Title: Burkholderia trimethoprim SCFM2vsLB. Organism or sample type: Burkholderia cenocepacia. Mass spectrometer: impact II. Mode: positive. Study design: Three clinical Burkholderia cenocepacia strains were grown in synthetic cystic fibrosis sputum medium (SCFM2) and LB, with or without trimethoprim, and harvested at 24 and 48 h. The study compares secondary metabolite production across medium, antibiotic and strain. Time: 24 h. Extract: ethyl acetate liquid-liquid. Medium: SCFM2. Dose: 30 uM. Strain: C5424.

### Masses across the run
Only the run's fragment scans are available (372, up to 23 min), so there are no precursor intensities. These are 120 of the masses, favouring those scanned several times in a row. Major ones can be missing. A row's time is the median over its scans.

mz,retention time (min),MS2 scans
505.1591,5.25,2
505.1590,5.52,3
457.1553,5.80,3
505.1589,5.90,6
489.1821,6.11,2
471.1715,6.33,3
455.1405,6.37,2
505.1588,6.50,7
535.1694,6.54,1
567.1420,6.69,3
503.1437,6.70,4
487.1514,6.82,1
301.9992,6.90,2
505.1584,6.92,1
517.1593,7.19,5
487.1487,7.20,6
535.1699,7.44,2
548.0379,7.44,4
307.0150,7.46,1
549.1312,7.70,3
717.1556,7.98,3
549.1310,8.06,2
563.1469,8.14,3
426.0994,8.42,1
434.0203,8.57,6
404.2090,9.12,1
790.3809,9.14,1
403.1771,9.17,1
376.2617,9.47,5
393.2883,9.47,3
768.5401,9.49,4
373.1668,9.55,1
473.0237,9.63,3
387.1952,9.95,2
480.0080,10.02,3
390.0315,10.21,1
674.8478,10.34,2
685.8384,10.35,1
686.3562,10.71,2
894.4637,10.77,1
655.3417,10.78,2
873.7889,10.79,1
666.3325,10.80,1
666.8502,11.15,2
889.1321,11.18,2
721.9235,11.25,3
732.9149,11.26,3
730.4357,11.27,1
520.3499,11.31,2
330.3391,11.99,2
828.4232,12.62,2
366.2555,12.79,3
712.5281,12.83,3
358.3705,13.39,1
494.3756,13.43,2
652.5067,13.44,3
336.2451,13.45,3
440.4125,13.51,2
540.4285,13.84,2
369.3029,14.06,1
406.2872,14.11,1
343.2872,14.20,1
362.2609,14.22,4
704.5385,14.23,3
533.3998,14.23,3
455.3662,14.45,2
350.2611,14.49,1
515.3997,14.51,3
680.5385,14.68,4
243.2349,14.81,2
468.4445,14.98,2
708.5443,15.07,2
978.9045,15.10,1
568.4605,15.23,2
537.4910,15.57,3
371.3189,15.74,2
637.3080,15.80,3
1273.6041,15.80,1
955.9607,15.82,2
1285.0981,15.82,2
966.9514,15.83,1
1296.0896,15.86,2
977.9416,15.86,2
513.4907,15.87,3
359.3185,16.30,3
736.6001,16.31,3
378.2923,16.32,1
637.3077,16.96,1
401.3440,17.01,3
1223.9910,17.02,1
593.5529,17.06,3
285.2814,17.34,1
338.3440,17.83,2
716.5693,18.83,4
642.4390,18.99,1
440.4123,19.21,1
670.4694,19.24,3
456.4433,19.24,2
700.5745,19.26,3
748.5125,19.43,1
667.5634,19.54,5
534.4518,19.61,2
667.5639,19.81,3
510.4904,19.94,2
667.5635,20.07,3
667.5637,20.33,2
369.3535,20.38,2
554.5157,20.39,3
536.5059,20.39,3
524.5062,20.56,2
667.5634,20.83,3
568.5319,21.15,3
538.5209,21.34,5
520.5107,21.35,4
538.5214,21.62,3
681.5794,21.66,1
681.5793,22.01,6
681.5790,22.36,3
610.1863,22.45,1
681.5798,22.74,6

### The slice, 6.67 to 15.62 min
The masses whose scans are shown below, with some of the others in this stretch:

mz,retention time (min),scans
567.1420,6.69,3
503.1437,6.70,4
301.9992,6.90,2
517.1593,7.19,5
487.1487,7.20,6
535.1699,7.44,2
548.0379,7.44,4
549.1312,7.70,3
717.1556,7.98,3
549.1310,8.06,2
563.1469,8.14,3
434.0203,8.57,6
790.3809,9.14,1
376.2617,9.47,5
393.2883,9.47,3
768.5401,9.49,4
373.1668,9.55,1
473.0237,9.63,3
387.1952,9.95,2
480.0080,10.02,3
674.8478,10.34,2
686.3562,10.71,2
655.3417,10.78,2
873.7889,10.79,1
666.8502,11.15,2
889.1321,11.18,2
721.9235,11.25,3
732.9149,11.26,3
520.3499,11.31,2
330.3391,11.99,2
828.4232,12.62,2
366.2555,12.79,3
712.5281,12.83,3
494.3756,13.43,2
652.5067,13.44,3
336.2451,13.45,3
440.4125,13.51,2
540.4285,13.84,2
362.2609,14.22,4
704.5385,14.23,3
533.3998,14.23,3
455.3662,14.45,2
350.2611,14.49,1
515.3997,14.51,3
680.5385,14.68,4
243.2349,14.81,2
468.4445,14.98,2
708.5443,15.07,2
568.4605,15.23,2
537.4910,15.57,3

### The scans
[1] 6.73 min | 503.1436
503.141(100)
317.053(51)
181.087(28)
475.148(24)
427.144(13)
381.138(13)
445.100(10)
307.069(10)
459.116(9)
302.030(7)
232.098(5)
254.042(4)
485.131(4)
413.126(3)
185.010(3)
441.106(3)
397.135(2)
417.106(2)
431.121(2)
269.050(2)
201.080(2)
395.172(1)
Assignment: Fragment formulas: 475.148 C22H27N4O4S2+, 427.144 C21H23N4O4S+, 181.087 C10H13O3+. Best ion formula, uncertain: C23H27N4O5S2+. (p = 0.71)

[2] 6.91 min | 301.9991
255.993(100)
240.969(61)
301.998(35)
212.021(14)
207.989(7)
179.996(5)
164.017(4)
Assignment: Reads as metal adduct ion. (p = 0.57)

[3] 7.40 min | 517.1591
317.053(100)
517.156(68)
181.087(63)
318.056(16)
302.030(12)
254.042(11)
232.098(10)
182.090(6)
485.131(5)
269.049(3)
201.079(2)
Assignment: Assigned product ions: 485.131 C23H25N4O4S2+, 181.087 C10H13O3+. Ion C24H29N4O5S2+, likely [M+H]+ of C24H28N4O5S2; structure open. (p = 0.70)

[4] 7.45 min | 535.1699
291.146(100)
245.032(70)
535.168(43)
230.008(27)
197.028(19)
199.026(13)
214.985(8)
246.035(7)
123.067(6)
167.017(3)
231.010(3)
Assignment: Best ion formula, uncertain: C24H31N4O6S2+. Another ion of the same compound would help confirm this. (p = 0.64)

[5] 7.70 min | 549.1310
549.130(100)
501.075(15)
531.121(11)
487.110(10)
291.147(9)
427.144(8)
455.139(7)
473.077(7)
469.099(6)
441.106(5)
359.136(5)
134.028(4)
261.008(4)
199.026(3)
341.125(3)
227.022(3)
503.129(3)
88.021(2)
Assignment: Mass differences fit H2O to 531.121, CH2O2 to 503.129. Ranked ion formulas (unconfirmed): C28H25N2O8S+ 0.24.

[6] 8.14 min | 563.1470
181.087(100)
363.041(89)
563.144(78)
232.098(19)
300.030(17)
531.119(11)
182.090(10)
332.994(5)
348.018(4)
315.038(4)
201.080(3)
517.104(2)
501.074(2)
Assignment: Ranked ion formulas (unconfirmed): C18H32N2O16P+ 0.11.

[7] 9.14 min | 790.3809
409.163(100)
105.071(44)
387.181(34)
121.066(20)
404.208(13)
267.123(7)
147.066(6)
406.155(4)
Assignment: Ion C44H56NO12+, likely [2M+NH4]+ of C22H26O6; structure open. Another ion of the same compound would help confirm this. (p = 0.73)

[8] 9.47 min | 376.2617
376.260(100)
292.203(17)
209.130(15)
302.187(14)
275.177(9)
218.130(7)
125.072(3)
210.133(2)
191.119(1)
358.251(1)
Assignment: Peaks explained: 302.187 C17H24N3O2+, 292.203 C16H26N3O2+, 275.177 C16H23N2O2+, 209.130 C11H17N2O2+. [M+H]+ of C21H33N3O3; best candidate, uncertain: CC(C)(C)C(=O)Nc1cc(NC(=O)C(C)(C)C)cc(NC(=O)C(C)(C)C)c1. (p = 0.69). Likely class: Benzene and substituted derivatives.
Chance of each structure for C21H33N3O3 [M+H]+:
- CC(C)(C)C(=O)Nc1cc(NC(=O)C(C)(C)C)cc(NC(=O)C(C)(C)C)c1: 69%
- none of these: 31%

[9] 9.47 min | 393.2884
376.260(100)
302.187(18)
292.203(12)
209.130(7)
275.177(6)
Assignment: Appears at about the same time as scan 8, and the two masses fit one molecule, C21H33N3O3, as [M+H]+ there and [M+NH4]+ here. Assigned ions: 376.260 C21H34N3O3+, 292.203 C16H26N3O2+, 275.177 C16H23N2O2+, 209.130 C11H17N2O2+. [M+NH4]+ of C21H33N3O3; best candidate, uncertain: CC(C)(C)C(=O)Nc1cc(NC(=O)C(C)(C)C)cc(NC(=O)C(C)(C)C)c1. (p = 0.65). Likely class: Benzene and substituted derivatives.
Chance of each structure for C21H33N3O3 [M+NH4]+:
- CC(C)(C)C(=O)Nc1cc(NC(=O)C(C)(C)C)cc(NC(=O)C(C)(C)C)c1: 65%
- N-[3,5-bis(2-methylbutanoylamino)phenyl]-2-methylbutanamide, CCC(C)C(=O)Nc1cc(NC(=O)C(C)CC)cc(NC(=O)C(C)CC)c1: 5%
- none of these: 30%

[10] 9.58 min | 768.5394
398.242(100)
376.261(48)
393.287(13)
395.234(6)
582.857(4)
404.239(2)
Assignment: Elutes with scan 8, and the two masses fit one molecule, C21H33N3O3, as [M+H]+ there and [2M+NH4]+ here. That would make the ion C42H70N7O6+.

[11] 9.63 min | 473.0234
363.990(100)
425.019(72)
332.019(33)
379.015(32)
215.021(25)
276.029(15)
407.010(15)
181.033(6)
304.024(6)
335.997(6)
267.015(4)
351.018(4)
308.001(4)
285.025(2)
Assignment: Likely iron adduct ion: FeC14H20NO12Na+. (p = 0.61)

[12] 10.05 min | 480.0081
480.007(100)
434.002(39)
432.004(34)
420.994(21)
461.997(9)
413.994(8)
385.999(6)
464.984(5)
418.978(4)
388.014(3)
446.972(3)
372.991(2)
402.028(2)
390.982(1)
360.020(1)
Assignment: Reads as metal adduct ion. (p = 0.61)

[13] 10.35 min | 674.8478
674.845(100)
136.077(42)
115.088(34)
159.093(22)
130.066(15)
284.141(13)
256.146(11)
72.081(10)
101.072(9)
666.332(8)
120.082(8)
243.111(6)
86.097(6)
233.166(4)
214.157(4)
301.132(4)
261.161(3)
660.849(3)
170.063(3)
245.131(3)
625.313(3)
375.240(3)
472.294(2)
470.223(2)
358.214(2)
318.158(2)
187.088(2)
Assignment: By mass alone: 115.088 C5H11N2O+, 101.072 C4H9N2O+, 86.097 C5H12N+, 72.081 C4H10N+.

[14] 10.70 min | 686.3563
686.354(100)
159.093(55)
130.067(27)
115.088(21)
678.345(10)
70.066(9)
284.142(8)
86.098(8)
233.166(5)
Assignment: By mass alone: 115.088 C5H11N2O+, 86.098 C5H12N+, 70.066 C4H8N+. Often a marker: 70.066 (proline immonium); isomers are possible.

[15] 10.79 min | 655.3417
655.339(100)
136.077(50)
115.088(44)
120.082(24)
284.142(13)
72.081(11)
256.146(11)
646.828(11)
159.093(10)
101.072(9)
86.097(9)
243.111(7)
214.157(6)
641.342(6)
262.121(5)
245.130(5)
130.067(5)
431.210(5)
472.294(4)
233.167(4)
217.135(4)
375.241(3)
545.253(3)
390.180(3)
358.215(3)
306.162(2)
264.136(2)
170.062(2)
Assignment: By mass alone: 115.088 C5H11N2O+, 101.072 C4H9N2O+, 86.097 C5H12N+, 72.081 C4H10N+. Often a marker: 86.097 (leucine or isoleucine immonium); isomers are possible. Ranked ion formulas (unconfirmed): C28H47N8O10+ 0.11.

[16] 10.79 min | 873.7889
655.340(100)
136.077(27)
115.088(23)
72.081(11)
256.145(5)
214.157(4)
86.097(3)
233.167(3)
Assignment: By mass alone: 115.088 C5H11N2O+, 72.081 C4H10N+.

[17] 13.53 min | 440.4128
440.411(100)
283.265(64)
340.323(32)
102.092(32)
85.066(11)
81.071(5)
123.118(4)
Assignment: Assigned ions: 340.323 C21H42NO2+, 283.265 C18H35O2+, 123.118 C9H15+, 102.092 C5H12NO+, 85.066 C5H9O+, 81.071 C6H9+. Ion C27H54NO3+, likely [M+H]+ of C27H53NO3; structure open. (p = 0.96). Likely class: Fatty Acyls.
Chance of each structure for C27H53NO3 [M+H]+:
- CCCCCCCCCCCCCCCC(=O)OCCN1C(C)(C)CC(O)CC1(C)C (in silico): 20%
- none of these: 80%

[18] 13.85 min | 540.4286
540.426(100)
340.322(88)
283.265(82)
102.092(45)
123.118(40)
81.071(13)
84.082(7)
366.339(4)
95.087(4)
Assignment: Fragment formulas: 340.322 C21H42NO2+, 283.265 C18H35O2+, 123.118 C9H15+, 102.092 C5H12NO+. Ion C31H58NO6+, likely [M+H]+ of C31H57NO6; structure open. (p = 0.96). Likely class: Fatty Acyls.
Chance of each structure for C31H57NO6 [M+H]+:
- CCCCCCCCCCCCCCCC(=O)OCCN1C(C)(C)CC(OC(=O)CCC(=O)O)CC1(C)C (in silico): 23%
- none of these: 77%

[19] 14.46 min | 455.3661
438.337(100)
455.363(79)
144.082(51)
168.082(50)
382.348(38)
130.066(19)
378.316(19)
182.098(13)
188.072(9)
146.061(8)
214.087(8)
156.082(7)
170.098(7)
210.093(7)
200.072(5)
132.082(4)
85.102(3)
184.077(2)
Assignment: Assigned product ions: 438.337 C29H44NO2+, 144.082 C10H10N+. Ion C29H47N2O2+, likely [M+H]+ of C29H46N2O2; structure open. (p = 0.96).
Chance of each structure for C29H46N2O2 [M+H]+:
- CCCCCCCCCCCCCCCCCC1NC(C(=O)O)Cc2c1[nH]c1ccccc21 (in silico): 20%
- none of these: 80%

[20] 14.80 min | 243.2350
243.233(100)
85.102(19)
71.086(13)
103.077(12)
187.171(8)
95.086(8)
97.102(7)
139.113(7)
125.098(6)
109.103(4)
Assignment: Peaks explained: 187.171 C11H23O2+, 103.077 C5H11O2+, 97.102 C7H13+, 95.086 C7H11+, 85.102 C6H13+, 71.086 C5H11+. Ion C15H31O2+, likely [M+H]+ of C15H30O2; structure open. (p = 0.99)

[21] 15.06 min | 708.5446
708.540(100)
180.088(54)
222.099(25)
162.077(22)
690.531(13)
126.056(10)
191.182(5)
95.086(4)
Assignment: Losses: H2O (water) to 690.531. Formula C41H73NO8, ion [M+H]+. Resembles Bacteriohopanetetrol carbapseudopentose ether (CC(CCC(O)C(O)C(O)COC1C(N)C(O)C(O)C1(O)CO)C1CCC2(C)C1CCC1(C)C2CCC2C3(C)CCCC(C)(C)C3CCC21C) but not peak for peak; possibly an isomer.

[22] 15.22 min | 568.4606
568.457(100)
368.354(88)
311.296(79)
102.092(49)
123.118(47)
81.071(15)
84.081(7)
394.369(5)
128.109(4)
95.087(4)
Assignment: Assigned product ions: 368.354 C23H46NO2+, 311.296 C20H39O2+. Ion C33H62NO6+, likely [M+H]+ of C33H61NO6; structure open. (p = 0.97). Likely class: Fatty Acyls.
Chance of each structure for C33H61NO6 [M+H]+:
- CCCCCCCCCCCCCCCCCC(=O)OCCN1C(C)(C)CC(OC(=O)CCC(=O)O)CC1(C)C (in silico): 22%
- none of these: 78%

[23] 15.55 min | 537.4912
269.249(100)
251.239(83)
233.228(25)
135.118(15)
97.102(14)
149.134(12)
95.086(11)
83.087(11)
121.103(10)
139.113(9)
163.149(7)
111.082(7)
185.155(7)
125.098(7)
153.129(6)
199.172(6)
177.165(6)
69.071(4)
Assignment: Assigned ions: 269.249 C17H33O2+, 251.239 C17H31O+, 233.228 C17H29+, 135.118 C10H15+. Composition C34H65O4+; not identified further. (p = 1.00) Likely class: Fatty Acyls.

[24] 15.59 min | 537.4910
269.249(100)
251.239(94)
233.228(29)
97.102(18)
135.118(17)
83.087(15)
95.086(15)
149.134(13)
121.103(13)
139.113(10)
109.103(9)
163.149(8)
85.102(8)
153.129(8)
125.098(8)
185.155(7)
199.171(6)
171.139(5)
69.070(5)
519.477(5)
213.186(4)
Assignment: Fragment formulas: 269.249 C17H33O2+, 251.239 C17H31O+, 233.228 C17H29+, 97.102 C7H13+. Composition C34H65O4+; not identified further. (p = 1.00) Likely class: Fatty Acyls.

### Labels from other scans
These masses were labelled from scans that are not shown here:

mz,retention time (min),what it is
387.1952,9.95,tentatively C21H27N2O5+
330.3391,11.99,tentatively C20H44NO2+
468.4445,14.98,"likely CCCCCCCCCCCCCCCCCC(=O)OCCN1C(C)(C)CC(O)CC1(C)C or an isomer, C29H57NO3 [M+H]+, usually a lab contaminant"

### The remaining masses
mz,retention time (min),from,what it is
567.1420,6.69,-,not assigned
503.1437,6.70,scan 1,tentatively C23H27N4O5S2+
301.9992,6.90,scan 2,probably a metal adduct ion
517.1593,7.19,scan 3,probably C24H28N4O5S2 [M+H]+
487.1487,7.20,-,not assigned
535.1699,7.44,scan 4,tentatively C24H31N4O6S2+
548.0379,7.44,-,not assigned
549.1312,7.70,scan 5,not assigned
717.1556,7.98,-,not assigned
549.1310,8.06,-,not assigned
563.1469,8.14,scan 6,not assigned
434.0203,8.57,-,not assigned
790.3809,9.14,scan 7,probably C22H26O6 [2M+NH4]+
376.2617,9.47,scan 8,"tentatively CC(C)(C)C(=O)Nc1cc(NC(=O)C(C)(C)C)cc(NC(=O)C(C)(C)C)c1, C21H33N3O3 [M+H]+, usually a lab contaminant"
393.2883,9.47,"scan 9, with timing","probably [M+NH4]+ of the molecule that gives 376.2617 (C21H33N3O3), usually a lab contaminant"
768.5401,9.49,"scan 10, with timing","probably [2M+NH4]+ of the molecule that gives 376.2617 (C21H33N3O3), usually a lab contaminant"
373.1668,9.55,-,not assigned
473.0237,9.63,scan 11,probably an iron adduct ion
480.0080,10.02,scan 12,probably a metal adduct ion
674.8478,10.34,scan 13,not assigned
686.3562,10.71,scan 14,not assigned
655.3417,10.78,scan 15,not assigned
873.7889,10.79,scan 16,not assigned
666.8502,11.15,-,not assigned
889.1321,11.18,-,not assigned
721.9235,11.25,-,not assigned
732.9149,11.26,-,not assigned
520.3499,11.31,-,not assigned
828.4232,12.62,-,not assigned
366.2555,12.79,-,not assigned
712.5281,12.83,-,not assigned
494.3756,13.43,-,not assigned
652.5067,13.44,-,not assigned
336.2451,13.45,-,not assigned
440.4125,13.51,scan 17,probably C27H53NO3 [M+H]+
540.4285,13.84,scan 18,probably C31H57NO6 [M+H]+
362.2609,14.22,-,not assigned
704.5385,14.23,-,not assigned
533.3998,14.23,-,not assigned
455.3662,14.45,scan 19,probably C29H46N2O2 [M+H]+
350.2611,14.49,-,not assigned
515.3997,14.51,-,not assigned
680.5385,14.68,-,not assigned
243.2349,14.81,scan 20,probably C15H30O2 [M+H]+
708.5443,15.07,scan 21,"tentatively Bacteriohopanetetrol carbapseudopentose ether or an isomer, C41H73NO8 [M+H]+"
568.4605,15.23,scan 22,probably C33H61NO6 [M+H]+
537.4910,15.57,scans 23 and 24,C34H65O4+

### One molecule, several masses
- At 9.47 min, 3 masses probably come from one molecule, tentatively CC(C)(C)C(=O)Nc1cc(NC(=O)C(C)(C)C)cc(NC(=O)C(C)(C)C)c1 (C21H33N3O3), usually a lab contaminant: 376.2617 [M+H]+, 393.2883 [M+NH4]+ and 768.5401 [2M+NH4]+.